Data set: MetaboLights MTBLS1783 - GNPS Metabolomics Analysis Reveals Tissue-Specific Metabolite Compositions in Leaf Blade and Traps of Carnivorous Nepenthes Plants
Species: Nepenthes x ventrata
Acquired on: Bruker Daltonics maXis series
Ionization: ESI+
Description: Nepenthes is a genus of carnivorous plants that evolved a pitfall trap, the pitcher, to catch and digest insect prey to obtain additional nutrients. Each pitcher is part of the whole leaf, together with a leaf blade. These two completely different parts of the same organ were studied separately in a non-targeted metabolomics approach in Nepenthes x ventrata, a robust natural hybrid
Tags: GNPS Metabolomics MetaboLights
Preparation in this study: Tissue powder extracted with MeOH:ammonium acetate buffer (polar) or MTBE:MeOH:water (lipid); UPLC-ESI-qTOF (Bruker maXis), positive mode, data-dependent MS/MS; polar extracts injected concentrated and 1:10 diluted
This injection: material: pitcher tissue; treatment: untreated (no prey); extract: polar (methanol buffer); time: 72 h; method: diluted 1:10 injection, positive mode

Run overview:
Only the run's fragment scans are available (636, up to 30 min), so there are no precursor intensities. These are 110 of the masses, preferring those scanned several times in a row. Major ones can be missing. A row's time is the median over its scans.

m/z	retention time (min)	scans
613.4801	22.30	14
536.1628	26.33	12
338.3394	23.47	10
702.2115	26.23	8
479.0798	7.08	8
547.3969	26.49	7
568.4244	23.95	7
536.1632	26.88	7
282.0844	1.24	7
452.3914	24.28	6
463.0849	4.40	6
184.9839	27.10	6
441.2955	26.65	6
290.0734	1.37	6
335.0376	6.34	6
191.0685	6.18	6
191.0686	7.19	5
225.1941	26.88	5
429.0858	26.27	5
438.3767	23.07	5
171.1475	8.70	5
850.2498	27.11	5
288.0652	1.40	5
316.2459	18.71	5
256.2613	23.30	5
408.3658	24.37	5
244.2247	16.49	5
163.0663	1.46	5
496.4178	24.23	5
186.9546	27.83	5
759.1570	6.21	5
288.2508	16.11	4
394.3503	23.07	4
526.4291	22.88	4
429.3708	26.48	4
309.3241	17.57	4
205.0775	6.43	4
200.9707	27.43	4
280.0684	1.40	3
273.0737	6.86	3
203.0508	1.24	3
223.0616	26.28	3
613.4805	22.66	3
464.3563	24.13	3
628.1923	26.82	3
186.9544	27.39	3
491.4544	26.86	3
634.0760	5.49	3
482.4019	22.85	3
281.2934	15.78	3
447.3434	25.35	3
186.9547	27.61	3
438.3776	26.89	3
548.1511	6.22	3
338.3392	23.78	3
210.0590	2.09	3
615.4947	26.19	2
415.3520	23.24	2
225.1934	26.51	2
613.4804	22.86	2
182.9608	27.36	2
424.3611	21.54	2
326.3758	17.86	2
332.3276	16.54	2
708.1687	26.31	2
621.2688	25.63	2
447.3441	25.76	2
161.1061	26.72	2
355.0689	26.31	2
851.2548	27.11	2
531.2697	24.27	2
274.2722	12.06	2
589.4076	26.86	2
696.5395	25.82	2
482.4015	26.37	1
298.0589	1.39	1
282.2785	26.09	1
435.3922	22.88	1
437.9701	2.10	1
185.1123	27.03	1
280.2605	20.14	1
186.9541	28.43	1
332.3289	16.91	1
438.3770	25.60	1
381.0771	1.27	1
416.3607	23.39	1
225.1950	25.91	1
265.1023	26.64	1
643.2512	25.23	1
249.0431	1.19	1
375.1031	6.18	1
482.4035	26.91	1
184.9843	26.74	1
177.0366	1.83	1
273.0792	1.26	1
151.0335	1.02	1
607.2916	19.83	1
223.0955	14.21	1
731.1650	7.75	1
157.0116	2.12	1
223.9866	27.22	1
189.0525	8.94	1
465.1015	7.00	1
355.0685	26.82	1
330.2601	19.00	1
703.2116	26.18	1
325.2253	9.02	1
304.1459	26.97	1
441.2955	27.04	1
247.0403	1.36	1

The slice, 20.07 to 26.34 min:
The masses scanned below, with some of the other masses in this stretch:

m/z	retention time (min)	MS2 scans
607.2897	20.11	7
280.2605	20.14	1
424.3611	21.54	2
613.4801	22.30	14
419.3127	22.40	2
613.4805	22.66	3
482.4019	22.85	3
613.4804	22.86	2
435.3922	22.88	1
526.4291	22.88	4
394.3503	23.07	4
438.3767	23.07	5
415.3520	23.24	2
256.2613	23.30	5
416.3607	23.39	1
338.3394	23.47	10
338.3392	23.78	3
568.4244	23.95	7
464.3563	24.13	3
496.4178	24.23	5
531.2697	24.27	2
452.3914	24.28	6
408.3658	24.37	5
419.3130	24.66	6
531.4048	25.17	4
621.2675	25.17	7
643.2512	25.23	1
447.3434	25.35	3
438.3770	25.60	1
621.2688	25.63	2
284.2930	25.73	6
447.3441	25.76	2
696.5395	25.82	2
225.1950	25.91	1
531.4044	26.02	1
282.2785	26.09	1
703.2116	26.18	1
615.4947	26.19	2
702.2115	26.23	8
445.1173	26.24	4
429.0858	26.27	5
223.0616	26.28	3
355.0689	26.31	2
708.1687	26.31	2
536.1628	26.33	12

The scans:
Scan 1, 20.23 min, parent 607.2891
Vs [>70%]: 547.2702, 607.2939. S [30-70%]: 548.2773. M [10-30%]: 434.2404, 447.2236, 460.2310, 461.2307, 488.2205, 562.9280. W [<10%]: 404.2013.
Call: Neutral losses: C2H4O2 to 547.2702, C6H10O4 to 461.2307.

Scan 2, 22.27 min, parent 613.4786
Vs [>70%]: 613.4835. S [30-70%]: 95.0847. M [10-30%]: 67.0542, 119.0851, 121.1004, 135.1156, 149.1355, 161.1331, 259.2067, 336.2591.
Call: Ion C39H65O5+, likely [M+H]+ of C39H64O5; structure open. Estimated probability 0.89. Likely class: Glycerolipids.
Assigned peaks: 67.0542 = C5H7+; 95.0847 = C7H11+; 119.0851 = C9H11+; 121.1004 = C9H13+; 135.1156 = C10H15+; 161.1331 = C12H17+; 259.2067 = C18H27O+; 613.4835 = C39H65O5+ (precursor)

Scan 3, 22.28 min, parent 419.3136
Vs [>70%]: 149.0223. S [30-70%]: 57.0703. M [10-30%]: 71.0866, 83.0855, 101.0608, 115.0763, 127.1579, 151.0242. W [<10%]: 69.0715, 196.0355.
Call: Ion C26H43O4+, likely [M+H]+ of C26H42O4; structure open. Estimated probability 0.80. Likely class: Benzene and substituted derivatives.
Possible structures for C26H42O4 [M+H]+ (probability): Diisononyl phthalate, CC(C)CCCCCCOC(=O)c1ccccc1C(=O)OCCCCCCC(C)C: 0.23; Octyl decyl phthalate, CCCCCCCCCCOC(=O)c1ccccc1C(=O)OCCCCCCCC: 0.05; bis(4,5-dimethylheptyl) benzene-1,2-dicarboxylate, CCC(C)C(C)CCCOC(=O)c1ccccc1C(=O)OCCCC(C)C(C)CC: 0.05; not listed: 0.67
Assigned peaks: 57.0703 = C4H9+; 71.0866 = C5H11+; 83.0855 = C6H11+; 115.0763 = C6H11O2+; 149.0223 = C8H5O3+

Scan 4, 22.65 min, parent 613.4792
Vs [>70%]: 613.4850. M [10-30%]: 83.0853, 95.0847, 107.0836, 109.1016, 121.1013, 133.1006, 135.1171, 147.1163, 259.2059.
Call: Best ion formula, uncertain: C39H65O5+.
Assigned peaks: 83.0853 = C6H11+; 95.0847 = C7H11+; 109.1016 = C8H13+; 121.1013 = C9H13+; 133.1006 = C10H13+; 135.1171 = C10H15+; 147.1163 = C11H15+; 259.2059 = C18H27O+; 613.4850 = C39H65O5+ (precursor)

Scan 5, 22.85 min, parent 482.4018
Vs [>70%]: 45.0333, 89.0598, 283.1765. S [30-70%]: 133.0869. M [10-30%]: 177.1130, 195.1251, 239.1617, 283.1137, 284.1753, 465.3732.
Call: Ion C25H56NO7+, likely [M+NH4]+ of C25H52O7; structure open. Estimated probability 0.81. Likely class: Organooxygen compounds.
Possible structures for C25H52O7 [M+NH4]+ (probability): CCCCCCCCCCCCCOCCOCCOCCOCCOCCOCCO: 0.12; CCCCCCCCCCCC(C)OCCOCCOCCOCCOCCOCCO (in silico): 0.07; not listed: 0.81
Assigned peaks: 45.0333 = C2H5O+; 195.1251 = C11H17NO2+•; 283.1765 = C12H27O7+

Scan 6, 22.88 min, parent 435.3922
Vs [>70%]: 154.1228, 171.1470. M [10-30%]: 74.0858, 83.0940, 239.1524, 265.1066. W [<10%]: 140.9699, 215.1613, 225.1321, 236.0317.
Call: Best ion formula, uncertain: C27H51N2O2+. A better scan would help confirm this.

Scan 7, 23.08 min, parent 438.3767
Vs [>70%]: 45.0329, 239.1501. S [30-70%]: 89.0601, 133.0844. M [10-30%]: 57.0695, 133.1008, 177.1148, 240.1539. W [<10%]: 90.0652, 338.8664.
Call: [M+NH4]+ of C23H48O6; a weak lead is 2-[2-[2-[2-(2-tridecoxyethoxy)ethoxy]ethoxy]ethoxy]ethanol, CCCCCCCCCCCCCOCCOCCOCCOCCOCCO or something close to it. Estimated probability 0.51. Likely class: Organooxygen compounds.
Possible structures for C23H48O6 [M+NH4]+ (probability): 2-[2-[2-[2-(2-tridecoxyethoxy)ethoxy]ethoxy]ethoxy]ethanol, CCCCCCCCCCCCCOCCOCCOCCOCCOCCO: 0.35; CCCCCCCCCCCC(C)OCCOCCOCCOCCOCCO (in silico): 0.05; not listed: 0.60
Assigned peaks: 45.0329 = C2H5O+; 57.0695 = C4H9+; 133.1008 = C10H13+; 239.1501 = C10H23O6+

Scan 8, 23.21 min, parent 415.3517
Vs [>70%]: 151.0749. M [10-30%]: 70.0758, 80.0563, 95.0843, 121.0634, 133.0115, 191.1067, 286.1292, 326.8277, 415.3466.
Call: Best ion formula, uncertain: C28H47O2+. A better scan would help confirm this. Estimated probability 0.80.
Possible structures for C28H46O2 [M+H]+ (probability): CC(=CCCC1(C)CCc2cc(O)c(C)c(C)c2O1)CCCC(C)CCCC(C)C: 0.07; CC(=CCCC(C)CCCC1(C)CCc2cc(O)c(C)c(C)c2O1)CCCC(C)C: 0.06; CC(C)=CCCC(C)CCCC(C)CCCC1(C)CCc2cc(O)c(C)c(C)c2O1: 0.06; CC(=CCCC(C)CCCC1(C)CCc2c(C)c(O)cc(C)c2O1)CCCC(C)C: 0.05; CC(=CCCC1(C)CCc2c(C)c(O)cc(C)c2O1)CCCC(C)CCCC(C)C: 0.04; not listed: 0.72
Assigned peaks: 95.0843 = C7H11+; 121.0634 = C8H9O+; 151.0749 = C9H11O2+; 191.1067 = C12H15O2+

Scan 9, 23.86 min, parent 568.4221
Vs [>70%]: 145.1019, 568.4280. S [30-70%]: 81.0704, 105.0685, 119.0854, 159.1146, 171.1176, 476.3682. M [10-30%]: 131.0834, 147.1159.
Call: Small ions: 171.1176 C13H15+, 145.1019 C11H13+, 119.0854 C9H11+, 81.0704 C6H9+.

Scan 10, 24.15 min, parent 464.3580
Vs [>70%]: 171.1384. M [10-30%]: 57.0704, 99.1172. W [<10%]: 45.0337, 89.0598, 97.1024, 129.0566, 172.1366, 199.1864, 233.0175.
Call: Best ion formula, uncertain: C24H50NO7+. A better scan would help confirm this. Estimated probability 0.85.
Possible structures for C24H46O7 [M+NH4]+ (probability): Tetraethylene glycol di(2-ethylhexanoate), CCCCC(CC)C(=O)OCCOCCOCCOCCOC(=O)C(CC)CCCC: 0.16; 2-[2-[2-(2-octanoyloxyethoxy)ethoxy]ethoxy]ethyl octanoate, CCCCCCCC(=O)OCCOCCOCCOCCOC(=O)CCCCCCC: 0.03; not listed: 0.81
Assigned peaks: 57.0704 = C4H9+; 99.1172 = C7H15+; 171.1384 = C10H19O2+

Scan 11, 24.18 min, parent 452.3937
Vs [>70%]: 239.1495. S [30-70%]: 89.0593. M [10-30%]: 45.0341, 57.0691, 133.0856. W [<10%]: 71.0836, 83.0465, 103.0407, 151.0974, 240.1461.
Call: Best ion formula, uncertain: C24H54NO6+. A better scan would help confirm this. Estimated probability 0.73.
Possible structures for C24H50O6 [M+NH4]+ (probability): CCCCCCCCCCCCCCOCCOCCOCCOCCOCCO: 0.27; CCCCCCCOCCOCCOCCOCCOCCOCCCCCCC: 0.06; not listed: 0.67
Assigned peaks: 45.0341 = C2H5O+; 57.0691 = C4H9+; 151.0974 = C6H15O4+; 239.1495 = C10H23O6+

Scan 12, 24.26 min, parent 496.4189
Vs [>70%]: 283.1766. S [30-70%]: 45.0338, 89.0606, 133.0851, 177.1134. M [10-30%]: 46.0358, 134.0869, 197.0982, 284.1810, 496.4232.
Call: Best ion formula, uncertain: C26H58NO7+. Estimated probability 0.67.
Assigned peaks: 45.0338 = C2H5O+; 283.1766 = C12H27O7+; 496.4232 = C26H58NO7+ (precursor)

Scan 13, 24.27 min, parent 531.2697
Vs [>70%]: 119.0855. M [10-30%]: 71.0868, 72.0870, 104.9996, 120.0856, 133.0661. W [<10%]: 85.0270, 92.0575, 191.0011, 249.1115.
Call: Small ions: 119.0855 C9H11+.

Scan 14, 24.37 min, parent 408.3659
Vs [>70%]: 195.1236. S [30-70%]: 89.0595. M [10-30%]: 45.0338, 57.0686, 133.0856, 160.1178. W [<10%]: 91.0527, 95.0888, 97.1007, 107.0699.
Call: Ion C22H50NO5+, likely [M+NH4]+ of C22H46O5; structure open. Estimated probability 0.79. Likely class: Organooxygen compounds. A better scan would help confirm this.
Possible structures for C22H46O5 [M+NH4]+ (probability): 2-[2-[2-(2-tetradecoxyethoxy)ethoxy]ethoxy]ethanol, CCCCCCCCCCCCCCOCCOCCOCCOCCO: 0.24; not listed: 0.76
Assigned peaks: 45.0338 = C2H5O+; 57.0686 = C4H9+; 97.1007 = C7H13+; 107.0699 = C4H11O3+; 195.1236 = C8H19O5+

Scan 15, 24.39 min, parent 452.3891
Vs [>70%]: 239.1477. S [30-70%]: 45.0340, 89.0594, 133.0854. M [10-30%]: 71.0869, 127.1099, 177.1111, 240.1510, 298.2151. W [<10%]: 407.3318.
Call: Best ion formula, uncertain: C24H54NO6+. A better scan would help confirm this. Estimated probability 0.71.
Possible structures for C24H50O6 [M+NH4]+ (probability): CCCCCCCCCCCCCCOCCOCCOCCOCCOCCO: 0.24; not listed: 0.76
Assigned peaks: 45.0340 = C2H5O+; 239.1477 = C10H23O6+

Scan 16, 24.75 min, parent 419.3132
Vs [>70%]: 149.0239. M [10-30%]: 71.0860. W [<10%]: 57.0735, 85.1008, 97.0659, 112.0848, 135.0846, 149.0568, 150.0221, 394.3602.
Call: Ion C26H43O4+, likely [M+H]+ of C26H42O4; structure open. Estimated probability 0.74. Likely class: Benzene and substituted derivatives. A better scan would help confirm this.
Possible structures for C26H42O4 [M+H]+ (probability): Maxacalcitol, C=C1C(=CC=C2CCCC3(C)C2CCC3C(C)OCCC(C)(C)O)CC(O)CC1O: 0.12; Diisononyl phthalate, CC(C)CCCCCCOC(=O)c1ccccc1C(=O)OCCCCCCC(C)C: 0.08; Octyl decyl phthalate, CCCCCCCCCCOC(=O)c1ccccc1C(=O)OCCCCCCCC: 0.03; not listed: 0.77
Assigned peaks: 71.0860 = C5H11+; 85.1008 = C6H13+; 149.0239 = C8H5O3+

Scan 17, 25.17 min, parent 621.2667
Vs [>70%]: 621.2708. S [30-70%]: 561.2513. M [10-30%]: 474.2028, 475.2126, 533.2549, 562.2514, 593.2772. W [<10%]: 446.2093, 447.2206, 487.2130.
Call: Best ion formula, uncertain: C33H42NaO10+. A better scan would help confirm this. Estimated probability 0.74.
Assigned peaks: 474.2028 = C27H31NaO6+•; 475.2126 = C29H31O6+; 487.2130 = C30H31O6+; 533.2549 = C32H37O7+; 561.2513 = C33H37O8+; 621.2708 = C33H42NaO10+ (precursor)

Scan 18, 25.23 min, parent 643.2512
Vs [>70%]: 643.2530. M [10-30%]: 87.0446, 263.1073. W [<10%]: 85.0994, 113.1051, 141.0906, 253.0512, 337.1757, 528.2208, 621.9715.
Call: Ion C36H36N4NaO6+, likely [M+Na]+ of C36H36N4O6; structure open. Estimated probability 0.72. Likely class: Tetrapyrroles and derivatives. This ion alone may not settle the call.
Assigned peaks: 87.0446 = C4H7O2+; 141.0906 = C8H13O2+; 263.1073 = C18H15O2+; 643.2530 = C36H36N4NaO6+ (precursor)

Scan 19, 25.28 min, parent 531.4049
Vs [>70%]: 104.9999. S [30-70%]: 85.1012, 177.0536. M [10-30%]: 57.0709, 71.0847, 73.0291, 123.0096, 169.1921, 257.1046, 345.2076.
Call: [M+H]+ of C30H58O5S; a weak lead is CCCCCCCCCCCCOC(=O)CCSCCC(=O)OCCCCCCC(O)CCCCC or something close to it. Estimated probability 0.68.
Assigned peaks: 57.0709 = C4H9+; 71.0847 = C5H11+; 73.0291 = C3H5O2+; 85.1012 = C6H13+; 104.9999 = C3H5O2S+; 123.0096 = C3H7O3S+; 345.2076 = C18H33O4S+

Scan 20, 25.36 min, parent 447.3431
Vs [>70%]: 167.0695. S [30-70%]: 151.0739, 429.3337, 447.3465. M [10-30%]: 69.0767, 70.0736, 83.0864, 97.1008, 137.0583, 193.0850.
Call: Best ion formula, uncertain: C28H47O4+. A better scan would help confirm this. Estimated probability 0.85.
Assigned peaks: 83.0864 = C6H11+; 97.1008 = C7H13+; 137.0583 = C8H9O2+; 151.0739 = C9H11O2+; 167.0695 = C9H11O3+; 193.0850 = C11H13O3+; 429.3337 = C28H45O3+ (H2O lost); 447.3465 = C28H47O4+ (precursor)

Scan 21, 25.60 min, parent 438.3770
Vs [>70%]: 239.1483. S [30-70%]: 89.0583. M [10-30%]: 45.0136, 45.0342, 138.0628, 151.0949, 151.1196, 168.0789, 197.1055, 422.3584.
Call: Small ions: 89.0583 C4H9O2+, 45.0342 C2H5O+. Possible markers: 89.0583 (polyethylene glycol unit).

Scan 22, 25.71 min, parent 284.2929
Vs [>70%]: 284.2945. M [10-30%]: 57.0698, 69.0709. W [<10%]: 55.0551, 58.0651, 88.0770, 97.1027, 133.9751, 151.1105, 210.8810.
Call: Best ion formula, uncertain: C18H38NO+.

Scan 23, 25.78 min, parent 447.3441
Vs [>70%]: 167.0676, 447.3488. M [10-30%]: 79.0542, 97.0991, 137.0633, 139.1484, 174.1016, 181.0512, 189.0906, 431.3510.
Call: The ion is C28H47O4+. A better scan would help confirm this. Some main peaks are unassigned, so the spectrum may be mixed.

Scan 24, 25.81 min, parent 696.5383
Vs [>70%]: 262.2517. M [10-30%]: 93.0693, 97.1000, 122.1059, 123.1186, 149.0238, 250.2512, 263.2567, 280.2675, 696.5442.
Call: Probably HexCer 34:3;O2, C40H73NO8, as [M+H]+. Estimated probability 0.74.
Assigned peaks: 93.0693 = C7H9+; 97.1000 = C7H13+; 149.0238 = C8H5O3+; 250.2512 = C17H32N+; 262.2517 = C18H32N+; 696.5442 = C40H74NO8+ (precursor)

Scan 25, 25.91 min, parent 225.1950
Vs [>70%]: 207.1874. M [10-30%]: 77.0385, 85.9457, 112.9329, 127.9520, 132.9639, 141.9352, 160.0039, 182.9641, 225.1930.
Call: Ion C13H25N2O+, likely [M+H]+ of C13H24N2O; structure open.

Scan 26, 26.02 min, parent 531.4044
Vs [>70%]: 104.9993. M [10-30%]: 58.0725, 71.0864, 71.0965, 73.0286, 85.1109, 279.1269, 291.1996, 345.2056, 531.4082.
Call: Ion C30H59O5S+, likely [M+H]+ of C30H58O5S; structure open. Estimated probability 0.79.
Possible structures for C30H58O5S [M+H]+ (probability): Didodecyl 3,3'-sulphinylbispropionate, CCCCCCCCCCCCOC(=O)CC[S+]([O-])CCC(=O)OCCCCCCCCCCCC: 0.42; CCCCCCCCCCCCOC(=O)CCSCC(O)C(=O)OCCCCCCCCCCCC: 0.07; not listed: 0.51
Assigned peaks: 71.0864 = C5H11+; 73.0286 = C3H5O2+; 104.9993 = C3H5O2S+; 279.1269 = C12H23O5S+; 291.1996 = C15H31O3S+; 531.4082 = C30H59O5S+ (precursor)

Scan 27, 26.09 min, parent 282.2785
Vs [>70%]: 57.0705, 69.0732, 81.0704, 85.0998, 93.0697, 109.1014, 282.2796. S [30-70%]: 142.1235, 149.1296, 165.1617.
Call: The ion is C18H36NO+. Some main peaks are unassigned, so the spectrum may be mixed.

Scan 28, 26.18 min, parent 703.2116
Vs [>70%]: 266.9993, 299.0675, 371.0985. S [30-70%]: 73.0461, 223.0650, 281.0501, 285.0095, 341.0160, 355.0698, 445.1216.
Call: Unknown.

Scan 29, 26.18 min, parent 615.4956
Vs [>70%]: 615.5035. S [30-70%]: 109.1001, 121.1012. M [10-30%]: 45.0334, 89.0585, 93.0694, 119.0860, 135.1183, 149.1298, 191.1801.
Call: Small ions: 121.1012 C9H13+, 119.0860 C9H11+, 93.0694 C7H9+, 89.0585 C4H9O2+, 45.0334 C2H5O+. Possible markers: 89.0585 (polyethylene glycol unit).

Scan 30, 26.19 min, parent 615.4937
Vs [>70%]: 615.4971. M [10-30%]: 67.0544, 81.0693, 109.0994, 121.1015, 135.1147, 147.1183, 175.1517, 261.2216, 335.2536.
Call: Ion C39H67O5+, likely [M+H]+ of C39H66O5; structure open. Estimated probability 0.74.
Assigned peaks: 67.0544 = C5H7+; 81.0693 = C6H9+; 121.1015 = C9H13+; 261.2216 = C18H29O+; 615.4971 = C39H67O5+ (precursor)

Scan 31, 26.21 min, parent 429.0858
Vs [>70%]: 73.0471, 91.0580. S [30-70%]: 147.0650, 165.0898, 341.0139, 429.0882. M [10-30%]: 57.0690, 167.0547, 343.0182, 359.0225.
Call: Reads as siloxane background ion. A better scan would help confirm this. Estimated probability 0.93.

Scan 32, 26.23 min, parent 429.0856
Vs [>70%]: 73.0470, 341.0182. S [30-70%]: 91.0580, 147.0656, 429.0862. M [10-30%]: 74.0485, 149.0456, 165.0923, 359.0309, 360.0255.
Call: Reads as siloxane background ion. A better scan would help confirm this. Estimated probability 0.93.

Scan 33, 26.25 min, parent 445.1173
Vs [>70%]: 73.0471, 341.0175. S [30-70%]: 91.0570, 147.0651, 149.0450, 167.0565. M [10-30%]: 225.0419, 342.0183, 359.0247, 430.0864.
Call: Reads as siloxane background ion. Estimated probability 0.56.

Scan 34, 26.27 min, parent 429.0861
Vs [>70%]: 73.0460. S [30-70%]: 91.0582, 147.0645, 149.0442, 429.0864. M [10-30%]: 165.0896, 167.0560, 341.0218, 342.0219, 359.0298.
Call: Reads as siloxane background ion. Estimated probability 0.95.

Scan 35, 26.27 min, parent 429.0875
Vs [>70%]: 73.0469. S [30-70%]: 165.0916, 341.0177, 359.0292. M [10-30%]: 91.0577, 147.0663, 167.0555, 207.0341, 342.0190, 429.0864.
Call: Reads as siloxane background ion. A better scan would help confirm this. Estimated probability 0.93.

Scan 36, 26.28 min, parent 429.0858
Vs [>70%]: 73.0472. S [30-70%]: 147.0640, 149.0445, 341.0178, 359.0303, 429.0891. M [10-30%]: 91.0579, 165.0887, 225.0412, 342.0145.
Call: Reads as siloxane background ion. Estimated probability 0.95.

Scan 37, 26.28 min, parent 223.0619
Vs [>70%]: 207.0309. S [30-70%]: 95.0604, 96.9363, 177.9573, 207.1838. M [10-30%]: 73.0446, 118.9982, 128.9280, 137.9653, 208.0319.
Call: Small ions: 95.0604 C5H7N2+.

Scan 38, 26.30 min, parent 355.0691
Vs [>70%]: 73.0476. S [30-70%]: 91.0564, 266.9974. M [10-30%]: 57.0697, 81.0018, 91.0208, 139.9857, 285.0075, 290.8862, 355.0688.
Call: Small ions: 57.0697 C4H9+.

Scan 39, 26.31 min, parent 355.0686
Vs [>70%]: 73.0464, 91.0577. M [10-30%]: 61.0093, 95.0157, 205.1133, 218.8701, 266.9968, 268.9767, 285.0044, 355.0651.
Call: No confident match or formula.

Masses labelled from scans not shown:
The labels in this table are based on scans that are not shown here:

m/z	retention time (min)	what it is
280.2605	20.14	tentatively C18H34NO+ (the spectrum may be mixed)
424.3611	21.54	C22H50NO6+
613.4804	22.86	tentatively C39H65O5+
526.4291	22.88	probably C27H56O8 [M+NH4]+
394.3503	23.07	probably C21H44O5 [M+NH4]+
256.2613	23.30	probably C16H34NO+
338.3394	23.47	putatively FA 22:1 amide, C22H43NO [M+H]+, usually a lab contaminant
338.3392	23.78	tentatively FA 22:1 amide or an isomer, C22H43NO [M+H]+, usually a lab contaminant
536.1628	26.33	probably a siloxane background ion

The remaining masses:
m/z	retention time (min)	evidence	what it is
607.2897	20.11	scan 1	unassigned
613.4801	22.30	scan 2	probably C39H64O5 [M+H]+
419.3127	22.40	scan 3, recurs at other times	probably C26H42O4 [M+H]+ (perhaps background, or a peak's tail)
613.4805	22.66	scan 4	tentatively C39H65O5+
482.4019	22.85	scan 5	probably C25H52O7 [M+NH4]+
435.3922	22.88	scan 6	tentatively C27H51N2O2+
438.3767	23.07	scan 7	tentatively 2-[2-[2-[2-(2-tridecoxyethoxy)ethoxy]ethoxy]ethoxy]ethanol or an isomer, C23H48O6 [M+NH4]+, usually a lab contaminant
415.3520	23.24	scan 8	tentatively C28H47O2+
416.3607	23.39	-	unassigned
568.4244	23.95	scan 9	unassigned
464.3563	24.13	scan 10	tentatively C24H50NO7+
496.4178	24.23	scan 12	tentatively C26H58NO7+
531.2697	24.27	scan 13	unassigned
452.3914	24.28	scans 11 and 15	tentatively C24H54NO6+
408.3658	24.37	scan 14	probably C22H46O5 [M+NH4]+
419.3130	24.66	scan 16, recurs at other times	probably C26H42O4 [M+H]+ (perhaps background, or a peak's tail)
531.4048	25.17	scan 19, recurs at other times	tentatively CCCCCCCCCCCCOC(=O)CCSCCC(=O)OCCCCCCC(O)CCCCC or an isomer, C30H58O5S [M+H]+, usually a lab contaminant (perhaps background, or a peak's tail)
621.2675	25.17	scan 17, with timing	tentatively C33H42NaO10+, though it may just be [M+H]+ of the molecule that gives 643.2512 (C36H36N4O6)
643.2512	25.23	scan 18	probably C36H36N4O6 [M+Na]+
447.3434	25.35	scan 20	tentatively C28H47O4+
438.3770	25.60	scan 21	unassigned
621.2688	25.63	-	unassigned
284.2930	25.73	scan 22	tentatively C18H38NO+
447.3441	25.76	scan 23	probably C28H47O4+ (the spectrum may be mixed)
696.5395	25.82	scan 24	likely HexCer 34:3;O2, C40H73NO8 [M+H]+
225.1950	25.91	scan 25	probably C13H24N2O [M+H]+
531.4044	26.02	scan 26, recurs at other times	probably C30H58O5S [M+H]+ (perhaps background, or a peak's tail)
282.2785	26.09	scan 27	probably C18H36NO+ (the spectrum may be mixed)
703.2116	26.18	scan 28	unassigned
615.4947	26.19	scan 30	probably C39H66O5 [M+H]+
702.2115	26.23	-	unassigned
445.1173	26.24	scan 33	probably a siloxane background ion
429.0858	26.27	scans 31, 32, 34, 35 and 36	probably a siloxane background ion
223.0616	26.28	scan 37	unassigned
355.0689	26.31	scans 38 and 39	unassigned
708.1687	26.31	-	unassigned